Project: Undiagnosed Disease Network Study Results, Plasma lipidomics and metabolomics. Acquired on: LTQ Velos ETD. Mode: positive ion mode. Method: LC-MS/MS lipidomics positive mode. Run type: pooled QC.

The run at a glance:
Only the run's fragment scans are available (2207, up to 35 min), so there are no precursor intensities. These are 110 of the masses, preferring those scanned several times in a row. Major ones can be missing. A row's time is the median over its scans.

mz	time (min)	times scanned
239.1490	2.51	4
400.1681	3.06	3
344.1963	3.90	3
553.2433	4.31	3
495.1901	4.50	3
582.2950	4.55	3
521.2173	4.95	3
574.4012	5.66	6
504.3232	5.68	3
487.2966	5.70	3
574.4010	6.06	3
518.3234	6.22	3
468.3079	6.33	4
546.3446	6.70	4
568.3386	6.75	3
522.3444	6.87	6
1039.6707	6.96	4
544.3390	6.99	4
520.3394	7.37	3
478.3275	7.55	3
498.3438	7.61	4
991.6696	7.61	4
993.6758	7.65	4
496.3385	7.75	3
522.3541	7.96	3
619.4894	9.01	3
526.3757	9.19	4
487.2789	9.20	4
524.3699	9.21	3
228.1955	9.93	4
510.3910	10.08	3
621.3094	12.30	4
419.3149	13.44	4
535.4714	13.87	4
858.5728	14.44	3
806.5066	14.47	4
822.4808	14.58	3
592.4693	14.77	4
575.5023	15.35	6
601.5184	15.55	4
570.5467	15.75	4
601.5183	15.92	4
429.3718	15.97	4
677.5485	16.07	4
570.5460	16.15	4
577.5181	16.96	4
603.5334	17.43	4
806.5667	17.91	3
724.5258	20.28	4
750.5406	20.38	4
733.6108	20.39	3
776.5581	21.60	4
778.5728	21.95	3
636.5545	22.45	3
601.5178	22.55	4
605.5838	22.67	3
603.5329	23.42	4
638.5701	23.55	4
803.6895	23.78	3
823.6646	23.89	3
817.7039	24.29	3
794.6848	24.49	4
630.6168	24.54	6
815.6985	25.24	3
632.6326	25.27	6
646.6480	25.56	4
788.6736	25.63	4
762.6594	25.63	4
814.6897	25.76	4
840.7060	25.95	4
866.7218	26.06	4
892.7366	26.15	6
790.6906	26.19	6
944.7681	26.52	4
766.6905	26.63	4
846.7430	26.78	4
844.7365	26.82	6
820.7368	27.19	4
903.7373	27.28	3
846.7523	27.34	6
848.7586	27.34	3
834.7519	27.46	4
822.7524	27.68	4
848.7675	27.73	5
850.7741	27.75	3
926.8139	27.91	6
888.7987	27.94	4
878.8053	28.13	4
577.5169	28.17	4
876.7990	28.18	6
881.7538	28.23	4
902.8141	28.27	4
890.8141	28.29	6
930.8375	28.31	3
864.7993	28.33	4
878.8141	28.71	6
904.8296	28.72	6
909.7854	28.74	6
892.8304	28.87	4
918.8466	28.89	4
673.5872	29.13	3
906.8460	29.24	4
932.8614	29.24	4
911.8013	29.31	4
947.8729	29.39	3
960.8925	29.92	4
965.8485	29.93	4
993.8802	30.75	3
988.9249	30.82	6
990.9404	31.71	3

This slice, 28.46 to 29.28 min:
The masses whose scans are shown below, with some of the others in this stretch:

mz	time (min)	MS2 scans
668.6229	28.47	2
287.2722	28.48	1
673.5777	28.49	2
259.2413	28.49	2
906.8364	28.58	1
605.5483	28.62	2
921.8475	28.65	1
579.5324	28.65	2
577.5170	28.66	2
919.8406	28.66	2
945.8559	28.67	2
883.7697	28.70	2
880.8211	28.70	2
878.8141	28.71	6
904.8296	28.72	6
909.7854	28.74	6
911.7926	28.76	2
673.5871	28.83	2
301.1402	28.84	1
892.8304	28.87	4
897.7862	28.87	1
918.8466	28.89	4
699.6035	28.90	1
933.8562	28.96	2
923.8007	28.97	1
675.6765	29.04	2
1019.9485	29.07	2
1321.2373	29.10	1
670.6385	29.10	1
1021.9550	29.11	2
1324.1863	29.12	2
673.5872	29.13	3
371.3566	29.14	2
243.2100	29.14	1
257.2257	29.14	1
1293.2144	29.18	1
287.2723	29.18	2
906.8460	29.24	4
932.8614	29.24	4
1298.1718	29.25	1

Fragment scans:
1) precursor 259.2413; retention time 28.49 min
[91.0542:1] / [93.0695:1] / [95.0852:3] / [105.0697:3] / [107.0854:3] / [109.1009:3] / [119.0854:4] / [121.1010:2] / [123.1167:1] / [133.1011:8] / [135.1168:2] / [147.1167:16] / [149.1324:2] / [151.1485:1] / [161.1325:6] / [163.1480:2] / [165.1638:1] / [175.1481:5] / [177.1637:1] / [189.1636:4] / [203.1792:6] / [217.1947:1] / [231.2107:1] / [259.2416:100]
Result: The ion is C19H31+.
Fragment ions: 93.0695 C7H9+ loss of C12H22; 95.0852 C7H11+ loss of C12H20; 105.0697 C8H9+ loss of C11H22; 107.0854 C8H11+ loss of C11H20; 109.1009 C8H13+ loss of C11H18; 119.0854 C9H11+ loss of C10H20; 121.1010 C9H13+ loss of C10H18; 123.1167 C9H15+ loss of C10H16; 133.1011 C10H13+ loss of C9H18; 135.1168 C10H15+ loss of C9H16; 147.1167 C11H15+ loss of C8H16; 149.1324 C11H17+ loss of C8H14; 151.1485 C11H19+ loss of C8H12; 161.1325 C12H17+ loss of C7H14; 163.1480 C12H19+ loss of C7H12; 165.1638 C12H21+ loss of C7H10; 175.1481 C13H19+ loss of C6H12; 177.1637 C13H21+ loss of C6H10; 189.1636 C14H21+ loss of C5H10; 203.1792 C15H23+ loss of C4H8; 217.1947 C16H25+ loss of C3H6; 231.2107 C17H27+ loss of C2H4; 259.2416 C19H31+ (precursor)

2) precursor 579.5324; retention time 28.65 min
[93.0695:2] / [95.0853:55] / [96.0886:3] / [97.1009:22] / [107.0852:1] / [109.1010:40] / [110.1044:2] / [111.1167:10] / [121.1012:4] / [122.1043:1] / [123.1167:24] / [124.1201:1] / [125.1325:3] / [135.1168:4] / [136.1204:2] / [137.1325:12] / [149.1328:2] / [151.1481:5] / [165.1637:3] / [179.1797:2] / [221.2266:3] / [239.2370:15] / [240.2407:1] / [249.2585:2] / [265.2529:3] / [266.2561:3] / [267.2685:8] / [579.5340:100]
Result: Best ion formula, uncertain: C37H71O4+.
Fragment ions: 95.0853 C7H11+; 97.1009 C7H13+; 109.1010 C8H13+; 111.1167 C8H15+; 121.1012 C9H13+; 123.1167 C9H15+; 125.1325 C9H17+; 135.1168 C10H15+; 137.1325 C10H17+; 151.1481 C11H19+; 165.1637 C12H21+; 221.2266 C16H29+; 239.2370 C16H31O+; 265.2529 C18H33O+; 267.2685 C18H35O+; 579.5340 C37H71O4+ (precursor)

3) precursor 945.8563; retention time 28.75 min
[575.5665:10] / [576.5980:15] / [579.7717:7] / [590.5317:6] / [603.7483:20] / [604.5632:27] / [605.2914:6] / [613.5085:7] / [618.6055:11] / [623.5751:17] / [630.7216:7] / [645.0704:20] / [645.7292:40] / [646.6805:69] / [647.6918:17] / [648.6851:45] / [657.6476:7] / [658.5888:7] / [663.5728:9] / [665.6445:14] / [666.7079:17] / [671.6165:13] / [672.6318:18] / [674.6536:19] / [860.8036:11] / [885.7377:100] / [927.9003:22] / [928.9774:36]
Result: Best ion formula, uncertain: C59H113N2O6+. Another ion of the same compound would help confirm this.

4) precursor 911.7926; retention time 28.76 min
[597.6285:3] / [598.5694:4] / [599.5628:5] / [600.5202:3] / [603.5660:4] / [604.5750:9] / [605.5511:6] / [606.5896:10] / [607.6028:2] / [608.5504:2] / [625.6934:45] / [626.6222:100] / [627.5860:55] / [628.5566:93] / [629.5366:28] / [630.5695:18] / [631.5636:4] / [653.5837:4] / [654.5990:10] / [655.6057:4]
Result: The ion is C57H106NaO6+. What was isolated is the M+2 isotope of that ion.

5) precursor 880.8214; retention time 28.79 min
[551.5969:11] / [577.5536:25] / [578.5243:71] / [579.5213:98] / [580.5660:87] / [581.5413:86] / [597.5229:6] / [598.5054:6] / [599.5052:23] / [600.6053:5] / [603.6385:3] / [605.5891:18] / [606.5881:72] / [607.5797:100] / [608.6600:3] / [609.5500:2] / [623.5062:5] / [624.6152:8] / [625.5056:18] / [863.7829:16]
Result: The ion is C55H108NO6+. What was isolated is the M+2 isotope of that ion.

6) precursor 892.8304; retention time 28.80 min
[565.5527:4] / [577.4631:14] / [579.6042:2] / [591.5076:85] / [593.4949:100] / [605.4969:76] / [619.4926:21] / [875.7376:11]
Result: Best ion formula, uncertain: C56H110NO6+. A better scan would help confirm this. Much of the strong signal is not assigned to this ion.

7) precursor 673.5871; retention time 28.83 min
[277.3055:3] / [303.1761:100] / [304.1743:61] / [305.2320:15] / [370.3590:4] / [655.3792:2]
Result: The ion is C45H78NaO2+. A better scan would help confirm this.

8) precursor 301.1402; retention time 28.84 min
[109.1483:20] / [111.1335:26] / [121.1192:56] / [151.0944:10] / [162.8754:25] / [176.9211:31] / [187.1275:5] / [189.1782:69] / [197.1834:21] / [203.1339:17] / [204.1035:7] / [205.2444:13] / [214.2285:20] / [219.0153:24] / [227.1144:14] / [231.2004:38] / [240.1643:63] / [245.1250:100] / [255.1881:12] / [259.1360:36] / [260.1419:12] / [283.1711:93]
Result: Best ion formula, uncertain: C16H22NaO4+. A better scan would help confirm this. Much of the strong signal is not assigned to this ion.

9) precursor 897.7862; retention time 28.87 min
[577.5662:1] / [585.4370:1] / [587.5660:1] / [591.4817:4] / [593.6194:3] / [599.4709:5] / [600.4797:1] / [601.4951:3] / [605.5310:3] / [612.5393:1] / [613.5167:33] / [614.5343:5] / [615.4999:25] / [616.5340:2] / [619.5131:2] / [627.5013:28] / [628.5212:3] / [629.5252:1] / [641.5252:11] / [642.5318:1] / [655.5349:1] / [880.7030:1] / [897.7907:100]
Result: Best ion formula, uncertain: C56H106NaO6+. A better scan would help confirm this.

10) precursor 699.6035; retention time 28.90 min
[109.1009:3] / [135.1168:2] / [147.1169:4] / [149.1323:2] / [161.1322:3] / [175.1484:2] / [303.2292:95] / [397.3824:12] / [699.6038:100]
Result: Likely SE 29:1/18:2, CCCCCC=CCC=CCCCCCCCC(=O)OC1CCC2(C)C(=CCC3C2CCC2(C)C(C(C)CCC(CC)C(C)C)CCC32)C1 or a close isomer (C47H80O2, [M+Na]+).
Fragment ions: 147.1169 C11H15+; 303.2292 C18H32NaO2+; 397.3824 C29H49+; 699.6038 C47H80NaO2+ (precursor)

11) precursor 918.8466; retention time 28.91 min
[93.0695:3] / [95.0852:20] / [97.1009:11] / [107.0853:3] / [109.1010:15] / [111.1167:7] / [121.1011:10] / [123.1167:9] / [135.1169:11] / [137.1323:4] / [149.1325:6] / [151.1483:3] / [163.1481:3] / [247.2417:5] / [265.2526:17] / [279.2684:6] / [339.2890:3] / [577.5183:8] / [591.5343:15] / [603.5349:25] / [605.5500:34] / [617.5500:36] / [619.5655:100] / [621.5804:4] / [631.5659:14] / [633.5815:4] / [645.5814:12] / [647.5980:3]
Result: triacylglycerol; TG 55:2; C58H108O6; [M+NH4]+. Sum composition; the individual chains are not resolved.
Fragment ions: 95.0852 C7H11+; 97.1009 C7H13+; 109.1010 C8H13+; 111.1167 C8H15+; 121.1011 C9H13+; 123.1167 C9H15+; 135.1169 C10H15+; 137.1323 C10H17+; 149.1325 C11H17+; 247.2417 C18H31+; 265.2526 C18H33O+; 279.2684 C19H35O+; 577.5183 C37H69O4+; 591.5343 C38H71O4+; 603.5349 C39H71O4+; 605.5500 C39H73O4+; 617.5500 C40H73O4+; 619.5655 C40H75O4+; 631.5659 C41H75O4+; 633.5815 C41H77O4+; 645.5814 C42H77O4+

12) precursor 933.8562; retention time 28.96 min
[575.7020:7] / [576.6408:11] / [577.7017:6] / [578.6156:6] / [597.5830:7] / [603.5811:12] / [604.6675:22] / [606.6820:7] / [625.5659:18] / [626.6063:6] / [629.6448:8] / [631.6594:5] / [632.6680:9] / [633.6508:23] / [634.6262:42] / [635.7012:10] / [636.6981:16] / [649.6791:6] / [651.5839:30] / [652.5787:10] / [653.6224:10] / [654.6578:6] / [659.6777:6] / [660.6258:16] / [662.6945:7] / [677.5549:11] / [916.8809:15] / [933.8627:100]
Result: Best ion formula, uncertain: C58H113N2O6+. A better scan would help confirm this.

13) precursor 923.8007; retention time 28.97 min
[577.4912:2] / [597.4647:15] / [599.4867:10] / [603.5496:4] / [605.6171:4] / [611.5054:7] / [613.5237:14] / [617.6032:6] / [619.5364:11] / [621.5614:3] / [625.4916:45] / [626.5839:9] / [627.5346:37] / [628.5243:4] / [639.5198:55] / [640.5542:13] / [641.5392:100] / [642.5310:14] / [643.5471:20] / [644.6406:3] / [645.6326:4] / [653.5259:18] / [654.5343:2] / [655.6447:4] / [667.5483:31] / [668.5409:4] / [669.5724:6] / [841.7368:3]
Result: Appears at about the same time as scan 11, and together they fit one molecule, C58H108O6, as [M+NH4]+ there and [M+Na]+ here. That would make the ion C58H108NaO6+.

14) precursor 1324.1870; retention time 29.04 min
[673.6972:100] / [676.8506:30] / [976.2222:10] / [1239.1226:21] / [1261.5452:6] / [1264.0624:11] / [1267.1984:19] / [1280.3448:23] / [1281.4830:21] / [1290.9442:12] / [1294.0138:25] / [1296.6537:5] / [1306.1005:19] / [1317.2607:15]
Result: The ion is C90H156NaO4+. Another ion of the same compound would help confirm this.

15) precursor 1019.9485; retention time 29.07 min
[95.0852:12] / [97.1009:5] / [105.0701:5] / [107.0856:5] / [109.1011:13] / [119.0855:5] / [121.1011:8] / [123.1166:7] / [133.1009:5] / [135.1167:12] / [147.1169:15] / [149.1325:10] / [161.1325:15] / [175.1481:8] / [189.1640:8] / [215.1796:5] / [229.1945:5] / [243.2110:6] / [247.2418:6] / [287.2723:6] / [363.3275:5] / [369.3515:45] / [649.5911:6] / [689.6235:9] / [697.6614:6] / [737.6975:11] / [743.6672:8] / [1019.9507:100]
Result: Likely formula C72H122O2 ([M+H]+, ion C72H123O2+). A better scan would help confirm this.
Structure candidates for C72H122O2 [M+H]+, most likely first: 25% CC(C)CCCC(C)C1CCC2C3CC=C4CC(CCCCCCCCC=CCCCCCCCC(=O)OC5CCC6(C)C(=CCC7C6CCC6(C)C(C(C)CCCC(C)C)CCC76)C5)CCC4(C)C3CCC12C; 75% other
Fragment ions: 95.0852 C7H11+; 97.1009 C7H13+; 105.0701 C8H9+; 107.0856 C8H11+; 109.1011 C8H13+; 119.0855 C9H11+; 121.1011 C9H13+; 123.1166 C9H15+; 133.1009 C10H13+; 135.1167 C10H15+; 147.1169 C11H15+; 149.1325 C11H17+; 161.1325 C12H17+; 175.1481 C13H19+; 189.1640 C14H21+; 215.1796 C16H23+; 229.1945 C17H25+; 243.2110 C18H27+; 247.2418 C18H31+; 287.2723 C21H35+; 369.3515 C27H45+; 649.5911 C45H77O2+; 689.6235 C48H81O2+; 697.6614 C51H85+; 737.6975 C54H89+; 743.6672 C52H87O2+; 1019.9507 C72H123O2+ (precursor)

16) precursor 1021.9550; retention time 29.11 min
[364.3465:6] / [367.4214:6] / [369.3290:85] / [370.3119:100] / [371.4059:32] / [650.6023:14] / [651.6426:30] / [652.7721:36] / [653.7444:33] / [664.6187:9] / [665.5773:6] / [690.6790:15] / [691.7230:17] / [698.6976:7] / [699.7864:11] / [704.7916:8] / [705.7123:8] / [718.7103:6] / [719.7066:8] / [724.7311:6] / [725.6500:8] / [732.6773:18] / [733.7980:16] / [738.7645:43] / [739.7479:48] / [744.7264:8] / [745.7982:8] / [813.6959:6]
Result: Best ion formula, uncertain: C72H123O2+. What was isolated is the M+2 isotope of that ion.

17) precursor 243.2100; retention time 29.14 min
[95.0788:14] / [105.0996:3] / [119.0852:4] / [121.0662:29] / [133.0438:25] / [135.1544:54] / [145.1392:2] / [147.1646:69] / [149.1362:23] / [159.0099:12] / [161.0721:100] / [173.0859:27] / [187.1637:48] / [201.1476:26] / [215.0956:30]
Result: The ion is C18H27+. A better scan would help confirm this. Much of the strong signal is not assigned to this ion.

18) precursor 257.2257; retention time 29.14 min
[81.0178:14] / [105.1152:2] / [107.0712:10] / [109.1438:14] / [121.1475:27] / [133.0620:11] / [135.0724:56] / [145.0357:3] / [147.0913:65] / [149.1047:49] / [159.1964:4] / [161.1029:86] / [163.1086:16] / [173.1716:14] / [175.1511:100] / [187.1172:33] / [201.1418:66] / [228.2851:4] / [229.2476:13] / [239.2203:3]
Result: The ion is C19H29+. A better scan would help confirm this. Much of the strong signal is not assigned to this ion.

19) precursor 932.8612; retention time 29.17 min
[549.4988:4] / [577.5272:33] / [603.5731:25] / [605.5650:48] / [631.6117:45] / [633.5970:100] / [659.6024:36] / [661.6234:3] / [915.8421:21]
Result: The ion is C59H114NO6+.

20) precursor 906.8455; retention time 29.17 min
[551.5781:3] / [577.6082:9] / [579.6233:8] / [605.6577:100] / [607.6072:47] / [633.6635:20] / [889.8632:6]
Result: Likely formula C57H108O6 ([M+NH4]+, ion C57H112NO6+). Class: Glycerolipids. A better scan would help confirm this.
Fragment ions: 605.6577 C42H85O+

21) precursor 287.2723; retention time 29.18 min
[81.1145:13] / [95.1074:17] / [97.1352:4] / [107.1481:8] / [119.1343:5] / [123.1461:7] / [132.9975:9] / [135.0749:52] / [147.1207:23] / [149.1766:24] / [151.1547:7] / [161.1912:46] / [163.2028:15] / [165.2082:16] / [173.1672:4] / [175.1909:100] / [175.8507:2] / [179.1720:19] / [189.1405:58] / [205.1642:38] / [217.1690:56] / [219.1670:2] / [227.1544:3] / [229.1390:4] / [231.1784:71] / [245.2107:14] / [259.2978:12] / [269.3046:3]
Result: The ion is C21H35+. A better scan would help confirm this. Much of the strong signal is not assigned to this ion.

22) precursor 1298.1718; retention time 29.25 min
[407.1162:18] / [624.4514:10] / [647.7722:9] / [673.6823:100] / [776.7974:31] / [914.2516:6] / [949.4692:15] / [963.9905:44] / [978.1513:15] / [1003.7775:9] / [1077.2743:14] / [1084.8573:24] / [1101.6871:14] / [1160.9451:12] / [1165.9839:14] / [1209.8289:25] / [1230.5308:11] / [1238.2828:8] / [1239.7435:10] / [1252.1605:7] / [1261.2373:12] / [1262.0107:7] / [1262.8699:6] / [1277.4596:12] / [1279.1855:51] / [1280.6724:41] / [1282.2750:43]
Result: Best ion formula, uncertain: C90H153O4+. Another ion of the same compound would help confirm this.

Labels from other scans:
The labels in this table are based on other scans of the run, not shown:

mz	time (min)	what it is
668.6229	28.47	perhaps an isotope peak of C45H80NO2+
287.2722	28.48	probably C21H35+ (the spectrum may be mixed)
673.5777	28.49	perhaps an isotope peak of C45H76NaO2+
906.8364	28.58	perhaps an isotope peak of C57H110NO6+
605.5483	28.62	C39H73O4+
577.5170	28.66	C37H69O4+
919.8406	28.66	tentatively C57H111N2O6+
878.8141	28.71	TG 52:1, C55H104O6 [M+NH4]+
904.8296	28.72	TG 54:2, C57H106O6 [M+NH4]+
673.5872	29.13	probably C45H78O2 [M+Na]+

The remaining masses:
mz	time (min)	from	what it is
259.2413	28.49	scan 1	C19H31+
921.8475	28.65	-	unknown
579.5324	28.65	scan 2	tentatively C37H71O4+
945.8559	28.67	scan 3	tentatively C59H113N2O6+
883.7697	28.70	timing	probably [M+Na]+ of the molecule that gives 878.8141 (TG 52:1)
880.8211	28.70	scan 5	perhaps an isotope peak of C55H108NO6+
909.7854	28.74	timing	probably [M+Na]+ of the molecule that gives 904.8296 (TG 54:2)
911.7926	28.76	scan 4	perhaps an isotope peak of C57H106NaO6+
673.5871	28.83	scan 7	probably C45H78NaO2+
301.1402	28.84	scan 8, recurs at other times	tentatively C16H22NaO4+ (the spectrum may be mixed) (perhaps background, or a peak's tail)
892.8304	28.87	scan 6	tentatively C56H110NO6+ (the spectrum may be mixed)
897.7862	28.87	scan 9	tentatively C56H106NaO6+
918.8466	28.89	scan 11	TG 55:2, C58H108O6 [M+NH4]+
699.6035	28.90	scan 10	likely SE 29:1/18:2 or an isomer, C47H80O2 [M+Na]+
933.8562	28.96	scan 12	tentatively C58H113N2O6+
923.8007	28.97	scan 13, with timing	probably [M+Na]+ of the molecule that gives 918.8466 (TG 55:2)
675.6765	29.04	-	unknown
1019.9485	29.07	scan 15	probably C72H122O2 [M+H]+
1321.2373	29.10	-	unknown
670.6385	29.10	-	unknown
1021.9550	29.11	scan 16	perhaps an isotope peak of C72H123O2+
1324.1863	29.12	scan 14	probably C90H156NaO4+
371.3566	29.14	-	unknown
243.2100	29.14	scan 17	probably C18H27+ (the spectrum may be mixed)
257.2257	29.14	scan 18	probably C19H29+ (the spectrum may be mixed)
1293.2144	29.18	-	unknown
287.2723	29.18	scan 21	probably C21H35+ (the spectrum may be mixed)
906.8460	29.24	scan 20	probably C57H108O6 [M+NH4]+
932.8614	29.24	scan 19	probably C59H114NO6+
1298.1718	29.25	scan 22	tentatively C90H153O4+

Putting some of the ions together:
- At 28.71 min, 2 masses probably come from one molecule, TG 52:1 (C55H104O6): 878.8141 [M+NH4]+ and 883.7697 [M+Na]+.
- At 28.72 min, 2 masses probably come from one molecule, TG 54:2 (C57H106O6): 904.8296 [M+NH4]+ and 909.7854 [M+Na]+.
- At 28.89 min, 2 masses probably come from one molecule, TG 55:2 (C58H108O6): 918.8466 [M+NH4]+ and 923.8007 [M+Na]+.